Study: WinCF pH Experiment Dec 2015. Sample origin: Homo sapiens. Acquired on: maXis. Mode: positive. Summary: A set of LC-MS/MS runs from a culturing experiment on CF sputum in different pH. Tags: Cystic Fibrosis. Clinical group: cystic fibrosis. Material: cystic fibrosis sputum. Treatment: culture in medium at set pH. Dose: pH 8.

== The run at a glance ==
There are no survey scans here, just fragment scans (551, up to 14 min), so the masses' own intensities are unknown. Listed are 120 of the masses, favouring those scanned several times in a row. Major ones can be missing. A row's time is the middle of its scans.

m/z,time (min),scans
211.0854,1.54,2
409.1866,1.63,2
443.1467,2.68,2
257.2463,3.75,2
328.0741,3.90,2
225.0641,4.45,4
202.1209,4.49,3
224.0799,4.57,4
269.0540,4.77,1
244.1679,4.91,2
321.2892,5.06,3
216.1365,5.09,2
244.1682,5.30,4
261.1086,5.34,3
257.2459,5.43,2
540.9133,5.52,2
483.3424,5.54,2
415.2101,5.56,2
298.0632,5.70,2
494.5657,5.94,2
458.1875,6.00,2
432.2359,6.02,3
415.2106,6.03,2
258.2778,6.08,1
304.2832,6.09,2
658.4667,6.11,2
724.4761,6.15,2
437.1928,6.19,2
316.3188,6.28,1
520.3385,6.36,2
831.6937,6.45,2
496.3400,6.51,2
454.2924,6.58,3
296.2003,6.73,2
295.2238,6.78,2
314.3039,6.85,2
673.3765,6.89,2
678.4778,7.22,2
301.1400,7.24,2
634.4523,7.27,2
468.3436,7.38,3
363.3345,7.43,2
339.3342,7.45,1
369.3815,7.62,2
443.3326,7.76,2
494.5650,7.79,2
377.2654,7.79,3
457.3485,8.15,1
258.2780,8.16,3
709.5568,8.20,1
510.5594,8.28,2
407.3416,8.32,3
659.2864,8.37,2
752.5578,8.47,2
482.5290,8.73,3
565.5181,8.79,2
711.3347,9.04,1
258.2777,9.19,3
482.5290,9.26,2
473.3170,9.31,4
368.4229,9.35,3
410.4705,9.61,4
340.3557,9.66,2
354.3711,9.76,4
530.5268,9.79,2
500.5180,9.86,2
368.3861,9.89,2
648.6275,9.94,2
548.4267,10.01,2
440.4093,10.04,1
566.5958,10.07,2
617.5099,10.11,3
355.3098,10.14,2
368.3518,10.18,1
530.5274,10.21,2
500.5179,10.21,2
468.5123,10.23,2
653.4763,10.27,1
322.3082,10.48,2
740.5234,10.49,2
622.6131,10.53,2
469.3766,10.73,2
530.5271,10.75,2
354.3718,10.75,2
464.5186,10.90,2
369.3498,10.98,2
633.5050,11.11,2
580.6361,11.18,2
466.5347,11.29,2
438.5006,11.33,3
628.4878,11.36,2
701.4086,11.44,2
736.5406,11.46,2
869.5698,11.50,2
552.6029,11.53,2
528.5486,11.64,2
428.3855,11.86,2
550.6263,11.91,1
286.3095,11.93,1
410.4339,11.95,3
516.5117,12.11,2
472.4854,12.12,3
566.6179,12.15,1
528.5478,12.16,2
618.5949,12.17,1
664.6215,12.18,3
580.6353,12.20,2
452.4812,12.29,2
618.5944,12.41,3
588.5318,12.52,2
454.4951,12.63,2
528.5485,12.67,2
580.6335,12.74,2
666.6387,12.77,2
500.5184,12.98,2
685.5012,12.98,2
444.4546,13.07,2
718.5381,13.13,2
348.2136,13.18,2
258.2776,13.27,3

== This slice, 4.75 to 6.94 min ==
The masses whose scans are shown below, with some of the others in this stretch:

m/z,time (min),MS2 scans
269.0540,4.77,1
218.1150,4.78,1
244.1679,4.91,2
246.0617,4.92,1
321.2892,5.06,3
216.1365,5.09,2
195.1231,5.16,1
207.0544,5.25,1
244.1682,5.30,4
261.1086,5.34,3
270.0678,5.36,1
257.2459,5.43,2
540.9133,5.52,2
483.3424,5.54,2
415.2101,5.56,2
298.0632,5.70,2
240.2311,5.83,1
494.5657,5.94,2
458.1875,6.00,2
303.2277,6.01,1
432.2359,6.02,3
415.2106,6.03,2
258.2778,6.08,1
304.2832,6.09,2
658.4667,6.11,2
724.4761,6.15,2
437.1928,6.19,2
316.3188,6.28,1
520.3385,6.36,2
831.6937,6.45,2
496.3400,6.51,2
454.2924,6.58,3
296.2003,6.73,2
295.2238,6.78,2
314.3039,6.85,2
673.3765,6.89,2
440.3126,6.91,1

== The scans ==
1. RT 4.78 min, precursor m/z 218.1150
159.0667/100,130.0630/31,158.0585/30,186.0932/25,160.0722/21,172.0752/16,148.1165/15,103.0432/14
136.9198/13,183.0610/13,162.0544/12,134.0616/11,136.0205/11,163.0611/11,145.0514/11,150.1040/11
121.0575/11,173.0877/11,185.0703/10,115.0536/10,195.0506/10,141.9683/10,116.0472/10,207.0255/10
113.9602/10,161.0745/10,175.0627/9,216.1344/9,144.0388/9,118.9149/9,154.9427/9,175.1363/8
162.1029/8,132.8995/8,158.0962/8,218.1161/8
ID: Best ion formula, uncertain: C13H16NO2+. This spectrum alone may not be enough to confirm it.
Fragment ions:
  115.0536 C9H7+ loss of C4H9NO2
  145.0514 C9H7NO+•
  150.1040 C10H14O+•
  158.0585 C10H8NO+ loss of C3H8O
  158.0962 C11H12N+ loss of C2H4O2
  159.0667 C10H9NO+•
  162.0544 C9H8NO2+ loss of C4H8
  163.0611 C9H9NO2+•
  172.0752 C11H10NO+ loss of C2H6O
  218.1161 C13H16NO2+ (precursor)
Ranked candidates for C13H15NO2 [M+H]+:
  0.09 2-butyl-1-hydroxyquinolin-4-one, CCCCc1cc(=O)c2ccccc2n1O
  0.04 CC(C)Cc1cc(=O)c2ccccc2n1O (in silico)
  0.87 other

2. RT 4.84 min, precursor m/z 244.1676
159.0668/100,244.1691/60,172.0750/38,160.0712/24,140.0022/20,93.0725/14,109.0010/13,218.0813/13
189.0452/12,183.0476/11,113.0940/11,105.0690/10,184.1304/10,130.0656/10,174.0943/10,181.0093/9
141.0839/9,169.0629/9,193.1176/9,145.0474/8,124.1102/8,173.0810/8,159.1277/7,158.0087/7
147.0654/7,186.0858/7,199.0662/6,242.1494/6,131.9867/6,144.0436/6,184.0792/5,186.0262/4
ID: C16H22NO+; most likely C16H21NO as [M+H]+. No structure assigned. Class: Quinolines and derivatives.
Fragment ions:
  105.0690 C8H9+ loss of C8H13NO
  130.0656 C9H8N+ loss of C7H14O
  144.0436 C9H6NO+ loss of C7H16
  159.0668 C10H9NO+•
  172.0750 C11H10NO+ loss of C5H12
  244.1691 C16H22NO+ (precursor)
Ranked candidates for C16H21NO [M+H]+:
  0.21 2-(5-methylhexyl)-1H-quinolin-4-one, CC(C)CCCCc1cc(=O)c2ccccc2[nH]1
  0.11 HHQ, CCCCCCCc1cc(=O)c2ccccc2[nH]1
  0.68 other

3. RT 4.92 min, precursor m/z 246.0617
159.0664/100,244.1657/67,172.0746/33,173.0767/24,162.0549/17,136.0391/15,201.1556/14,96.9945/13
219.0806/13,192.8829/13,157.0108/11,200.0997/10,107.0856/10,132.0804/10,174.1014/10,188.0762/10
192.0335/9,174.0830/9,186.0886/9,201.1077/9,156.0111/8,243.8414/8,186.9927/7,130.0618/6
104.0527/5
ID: Ion formula C13H9N3NaO+; adduct and structure open. This ion alone may not settle the call. Some main peaks are unassigned, so the spectrum may be mixed.

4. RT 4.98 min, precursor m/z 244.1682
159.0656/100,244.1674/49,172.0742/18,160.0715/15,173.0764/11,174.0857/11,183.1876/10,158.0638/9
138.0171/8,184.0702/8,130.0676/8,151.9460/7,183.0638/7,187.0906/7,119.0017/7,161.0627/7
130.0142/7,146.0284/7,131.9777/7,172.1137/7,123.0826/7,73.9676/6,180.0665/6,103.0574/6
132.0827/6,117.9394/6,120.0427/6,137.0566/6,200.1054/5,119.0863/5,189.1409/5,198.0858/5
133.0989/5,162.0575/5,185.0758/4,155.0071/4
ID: C16H22NO+; most likely C16H21NO as [M+H]+. No structure assigned. Some main peaks are unassigned, so the spectrum may be mixed.

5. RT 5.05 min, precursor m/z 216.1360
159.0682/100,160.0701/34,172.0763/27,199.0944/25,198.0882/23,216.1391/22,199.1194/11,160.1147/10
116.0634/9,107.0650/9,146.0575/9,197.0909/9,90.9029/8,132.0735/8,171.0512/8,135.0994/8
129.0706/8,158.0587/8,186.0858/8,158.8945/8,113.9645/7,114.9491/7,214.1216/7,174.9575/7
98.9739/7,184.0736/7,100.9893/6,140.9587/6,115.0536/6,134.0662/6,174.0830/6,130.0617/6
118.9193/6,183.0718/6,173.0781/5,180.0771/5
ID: C14H18NO+; most likely C14H17NO as [M+H]+. No structure assigned. Class: Quinolines and derivatives.
Fragment ions:
  115.0536 C9H7+ loss of C5H11NO
  158.0587 C10H8NO+ loss of C4H10
  159.0682 C10H9NO+•
  172.0763 C11H10NO+ loss of C3H8
  216.1391 C14H18NO+ (precursor)
Ranked candidates for C14H17NO [M+H]+:
  0.22 Pseudane V, CCCCCc1cc(=O)c2ccccc2[nH]1
  0.05 2-isopentylquinoline-4-one, CC(C)CCc1cc(=O)c2ccccc2[nH]1
  0.73 other

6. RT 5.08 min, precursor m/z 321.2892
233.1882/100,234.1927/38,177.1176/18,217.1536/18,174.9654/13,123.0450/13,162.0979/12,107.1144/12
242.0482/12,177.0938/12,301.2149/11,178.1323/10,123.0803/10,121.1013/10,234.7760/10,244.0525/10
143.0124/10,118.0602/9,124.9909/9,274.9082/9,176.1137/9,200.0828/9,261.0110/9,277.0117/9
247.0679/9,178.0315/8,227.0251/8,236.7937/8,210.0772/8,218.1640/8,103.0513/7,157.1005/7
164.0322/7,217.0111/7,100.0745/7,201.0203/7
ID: Fragments with one fitting formula: 121.1013 C9H13+.

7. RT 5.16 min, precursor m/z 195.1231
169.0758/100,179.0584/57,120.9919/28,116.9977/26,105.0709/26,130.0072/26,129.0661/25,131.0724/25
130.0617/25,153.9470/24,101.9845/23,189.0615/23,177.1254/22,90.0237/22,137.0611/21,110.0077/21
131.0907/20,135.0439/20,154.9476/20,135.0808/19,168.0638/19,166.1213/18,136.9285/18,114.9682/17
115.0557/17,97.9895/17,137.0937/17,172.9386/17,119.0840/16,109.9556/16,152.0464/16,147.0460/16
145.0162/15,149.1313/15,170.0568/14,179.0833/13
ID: Fragments with one fitting formula: 149.1313 C11H17+.

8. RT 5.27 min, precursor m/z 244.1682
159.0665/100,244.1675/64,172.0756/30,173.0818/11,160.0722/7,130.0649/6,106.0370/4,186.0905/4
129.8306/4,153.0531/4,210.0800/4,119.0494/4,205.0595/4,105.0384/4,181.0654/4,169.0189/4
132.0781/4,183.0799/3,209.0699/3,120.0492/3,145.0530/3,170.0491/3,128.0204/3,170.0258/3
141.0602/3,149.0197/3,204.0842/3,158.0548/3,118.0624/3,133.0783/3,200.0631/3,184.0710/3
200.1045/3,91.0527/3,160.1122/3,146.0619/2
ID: C16H22NO+; most likely C16H21NO as [M+H]+. No structure assigned. A better scan would help confirm this.
Fragment ions:
  119.0494 C8H7O+ loss of C8H15N
  130.0649 C9H8N+ loss of C7H14O
  159.0665 C10H9NO+•
  172.0756 C11H10NO+ loss of C5H12
  186.0905 C12H12NO+ loss of C4H10
  244.1675 C16H22NO+ (precursor)
Ranked candidates for C16H21NO [M+H]+:
  0.21 2-(5-methylhexyl)-1H-quinolin-4-one, CC(C)CCCCc1cc(=O)c2ccccc2[nH]1
  0.10 HHQ, CCCCCCCc1cc(=O)c2ccccc2[nH]1
  0.69 other

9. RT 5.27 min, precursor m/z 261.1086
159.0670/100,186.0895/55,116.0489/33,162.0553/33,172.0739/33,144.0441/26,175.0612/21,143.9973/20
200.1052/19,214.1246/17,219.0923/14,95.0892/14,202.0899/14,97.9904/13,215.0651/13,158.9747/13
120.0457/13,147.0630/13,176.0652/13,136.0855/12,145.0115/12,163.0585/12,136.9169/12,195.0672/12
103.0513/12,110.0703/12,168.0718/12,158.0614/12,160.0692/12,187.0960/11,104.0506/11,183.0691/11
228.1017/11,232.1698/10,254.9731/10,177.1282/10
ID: Fragments with one fitting formula: 116.0489 C8H6N+, 110.0703 C5H8N3+.

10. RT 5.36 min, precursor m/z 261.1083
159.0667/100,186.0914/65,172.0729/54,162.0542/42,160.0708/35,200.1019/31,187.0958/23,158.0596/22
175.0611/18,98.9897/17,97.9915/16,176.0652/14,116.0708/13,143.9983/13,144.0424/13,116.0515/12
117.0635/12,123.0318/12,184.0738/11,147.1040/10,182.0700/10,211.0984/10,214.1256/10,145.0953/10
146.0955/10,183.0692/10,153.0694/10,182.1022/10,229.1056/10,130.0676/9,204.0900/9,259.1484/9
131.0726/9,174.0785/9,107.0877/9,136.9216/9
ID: Fragments with one fitting formula: 116.0708 C5H10NO2+.

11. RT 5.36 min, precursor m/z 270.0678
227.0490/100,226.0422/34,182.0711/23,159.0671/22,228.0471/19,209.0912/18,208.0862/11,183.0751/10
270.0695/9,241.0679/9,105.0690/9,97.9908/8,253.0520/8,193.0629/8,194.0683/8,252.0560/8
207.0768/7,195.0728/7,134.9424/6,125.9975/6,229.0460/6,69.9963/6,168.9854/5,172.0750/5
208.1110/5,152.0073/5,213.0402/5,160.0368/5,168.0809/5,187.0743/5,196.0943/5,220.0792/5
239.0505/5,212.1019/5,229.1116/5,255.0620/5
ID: C14H12N3OS+; most likely C14H11N3OS as [M+H]+. No structure assigned.
Fragment ions:
  105.0690 C8H9+ loss of C6H3N3OS
  159.0671 C10H9NO+•
  168.0809 C12H10N+ loss of C2H2N2OS
  172.0750 C11H10NO+ loss of C3H2N2S
  182.0711 C11H8N3+ loss of C3H4OS
  208.0862 C13H10N3+ loss of CH2OS
  226.0422 C12H8N3S+ loss of C2H4O
  227.0490 C12H9N3S+•
  228.0471 C13H10NOS+ loss of CH2N2
  270.0695 C14H12N3OS+ (precursor)

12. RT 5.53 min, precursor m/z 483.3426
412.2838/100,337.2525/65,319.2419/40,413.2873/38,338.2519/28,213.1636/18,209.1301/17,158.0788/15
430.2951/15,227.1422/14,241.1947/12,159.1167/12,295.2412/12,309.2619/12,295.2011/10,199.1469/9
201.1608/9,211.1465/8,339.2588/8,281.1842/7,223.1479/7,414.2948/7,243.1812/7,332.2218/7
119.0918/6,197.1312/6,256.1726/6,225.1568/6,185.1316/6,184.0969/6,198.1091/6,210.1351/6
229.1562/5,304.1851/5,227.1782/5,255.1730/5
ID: Formula C26H43NO6, ion [M+NH4]+. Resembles glycocholic acid (CC(CCC(=O)NCC(=O)O)C1CCC2C3C(O)CC4CC(O)CCC4(C)C3CC(O)C12C) but not peak for peak; possibly an isomer.
Fragment ions:
  159.1167 C12H15+
  185.1316 C14H17+
  199.1469 C15H19+
  211.1465 C16H19+
  213.1636 C16H21+
  223.1479 C17H19+
  227.1422 C16H19O+
  227.1782 C17H23+
  229.1562 C16H21O+
  241.1947 C18H25+
  255.1730 C18H23O+
  295.2011 C16H27N2O3+ loss of C10H20O3
  319.2419 C24H31+
  337.2525 C24H33O+
  338.2519 C16H36NO6+ loss of C10H11N
  412.2838 C26H38NO3+
  430.2951 C26H40NO4+ loss of 2 H2O + NH3

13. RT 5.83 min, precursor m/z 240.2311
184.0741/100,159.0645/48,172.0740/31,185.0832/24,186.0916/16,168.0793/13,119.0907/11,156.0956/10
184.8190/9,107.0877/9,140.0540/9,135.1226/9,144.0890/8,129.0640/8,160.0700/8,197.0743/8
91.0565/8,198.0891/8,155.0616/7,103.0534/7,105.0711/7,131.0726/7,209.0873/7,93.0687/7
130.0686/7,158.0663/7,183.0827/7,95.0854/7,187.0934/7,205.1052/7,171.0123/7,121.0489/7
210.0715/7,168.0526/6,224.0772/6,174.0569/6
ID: Fragments with one fitting formula: 95.0854 C7H11+.

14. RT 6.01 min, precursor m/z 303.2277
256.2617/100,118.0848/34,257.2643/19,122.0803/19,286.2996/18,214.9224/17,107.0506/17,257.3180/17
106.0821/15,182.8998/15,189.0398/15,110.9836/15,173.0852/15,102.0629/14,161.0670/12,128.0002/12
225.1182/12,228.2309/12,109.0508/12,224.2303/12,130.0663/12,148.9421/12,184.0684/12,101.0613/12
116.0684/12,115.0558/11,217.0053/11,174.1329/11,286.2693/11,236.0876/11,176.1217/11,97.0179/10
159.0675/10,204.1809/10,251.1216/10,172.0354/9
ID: Fragments with one fitting formula: 122.0803 C4H12NO3+, 118.0848 C5H12NO2+.

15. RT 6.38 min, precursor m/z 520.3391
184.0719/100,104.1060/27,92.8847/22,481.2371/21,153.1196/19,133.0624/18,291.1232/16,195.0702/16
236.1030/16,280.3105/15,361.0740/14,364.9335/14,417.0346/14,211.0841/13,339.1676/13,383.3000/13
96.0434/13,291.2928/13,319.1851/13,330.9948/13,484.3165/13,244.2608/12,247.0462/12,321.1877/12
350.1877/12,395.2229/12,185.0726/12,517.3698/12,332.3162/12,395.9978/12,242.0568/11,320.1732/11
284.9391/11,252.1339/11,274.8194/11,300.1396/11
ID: Level 3: LPC 18:2 | C26H50NO7P | [M+H]+.
Fragment ions:
  96.0434 C5H6NO+
  104.1060 C5H14NO+
  211.0841 C10H13NO4+•
  236.1030 C9H19NO4P+
  242.0568 C10H13NO4P+
  244.2608 C15H34NO+
  252.1339 C10H23NO4P+
  332.3162 C19H42NO3+ loss of C7H9O4P
  484.3165 C26H47NO5P+ loss of 2 H2O

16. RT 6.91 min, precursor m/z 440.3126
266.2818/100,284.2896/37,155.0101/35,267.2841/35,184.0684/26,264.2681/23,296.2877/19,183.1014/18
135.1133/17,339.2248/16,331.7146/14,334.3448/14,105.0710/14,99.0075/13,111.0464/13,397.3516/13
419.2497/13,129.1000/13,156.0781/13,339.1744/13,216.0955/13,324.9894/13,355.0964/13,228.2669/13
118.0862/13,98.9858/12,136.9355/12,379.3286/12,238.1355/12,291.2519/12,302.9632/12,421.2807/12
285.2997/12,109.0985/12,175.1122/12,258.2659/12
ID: Fragments with one fitting formula: 118.0862 C5H12NO2+, 99.0075 C4H3O3+.

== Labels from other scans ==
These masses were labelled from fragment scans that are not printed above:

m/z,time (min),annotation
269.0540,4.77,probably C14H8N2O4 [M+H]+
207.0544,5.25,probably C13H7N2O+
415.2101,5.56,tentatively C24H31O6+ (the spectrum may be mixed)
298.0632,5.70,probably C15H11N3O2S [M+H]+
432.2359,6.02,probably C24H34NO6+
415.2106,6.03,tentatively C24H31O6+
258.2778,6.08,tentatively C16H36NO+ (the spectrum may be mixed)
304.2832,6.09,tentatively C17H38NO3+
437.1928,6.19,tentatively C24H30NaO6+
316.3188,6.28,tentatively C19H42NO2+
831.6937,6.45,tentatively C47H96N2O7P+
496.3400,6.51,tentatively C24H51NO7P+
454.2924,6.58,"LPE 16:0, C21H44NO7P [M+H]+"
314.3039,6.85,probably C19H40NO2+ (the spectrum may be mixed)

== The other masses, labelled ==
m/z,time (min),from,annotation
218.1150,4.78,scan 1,tentatively C13H16NO2+
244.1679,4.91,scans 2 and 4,probably C16H21NO [M+H]+
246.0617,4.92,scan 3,probably C13H9N3NaO+ (the spectrum may be mixed)
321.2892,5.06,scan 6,unlabelled
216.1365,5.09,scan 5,probably C14H17NO [M+H]+
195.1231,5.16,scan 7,unlabelled
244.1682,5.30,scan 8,probably C16H21NO [M+H]+
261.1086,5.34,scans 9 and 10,unlabelled
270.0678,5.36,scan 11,probably C14H11N3OS [M+H]+
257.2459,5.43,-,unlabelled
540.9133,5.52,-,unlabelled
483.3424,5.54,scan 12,"tentatively glycocholic acid or an isomer, C26H43NO6 [M+NH4]+"
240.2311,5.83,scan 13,unlabelled
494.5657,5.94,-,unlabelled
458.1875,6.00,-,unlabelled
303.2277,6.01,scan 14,unlabelled
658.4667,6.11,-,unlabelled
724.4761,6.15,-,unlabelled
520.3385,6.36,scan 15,"LPC 18:2, C26H50NO7P [M+H]+"
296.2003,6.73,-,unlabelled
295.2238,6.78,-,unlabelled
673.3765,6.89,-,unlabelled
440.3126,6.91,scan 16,unlabelled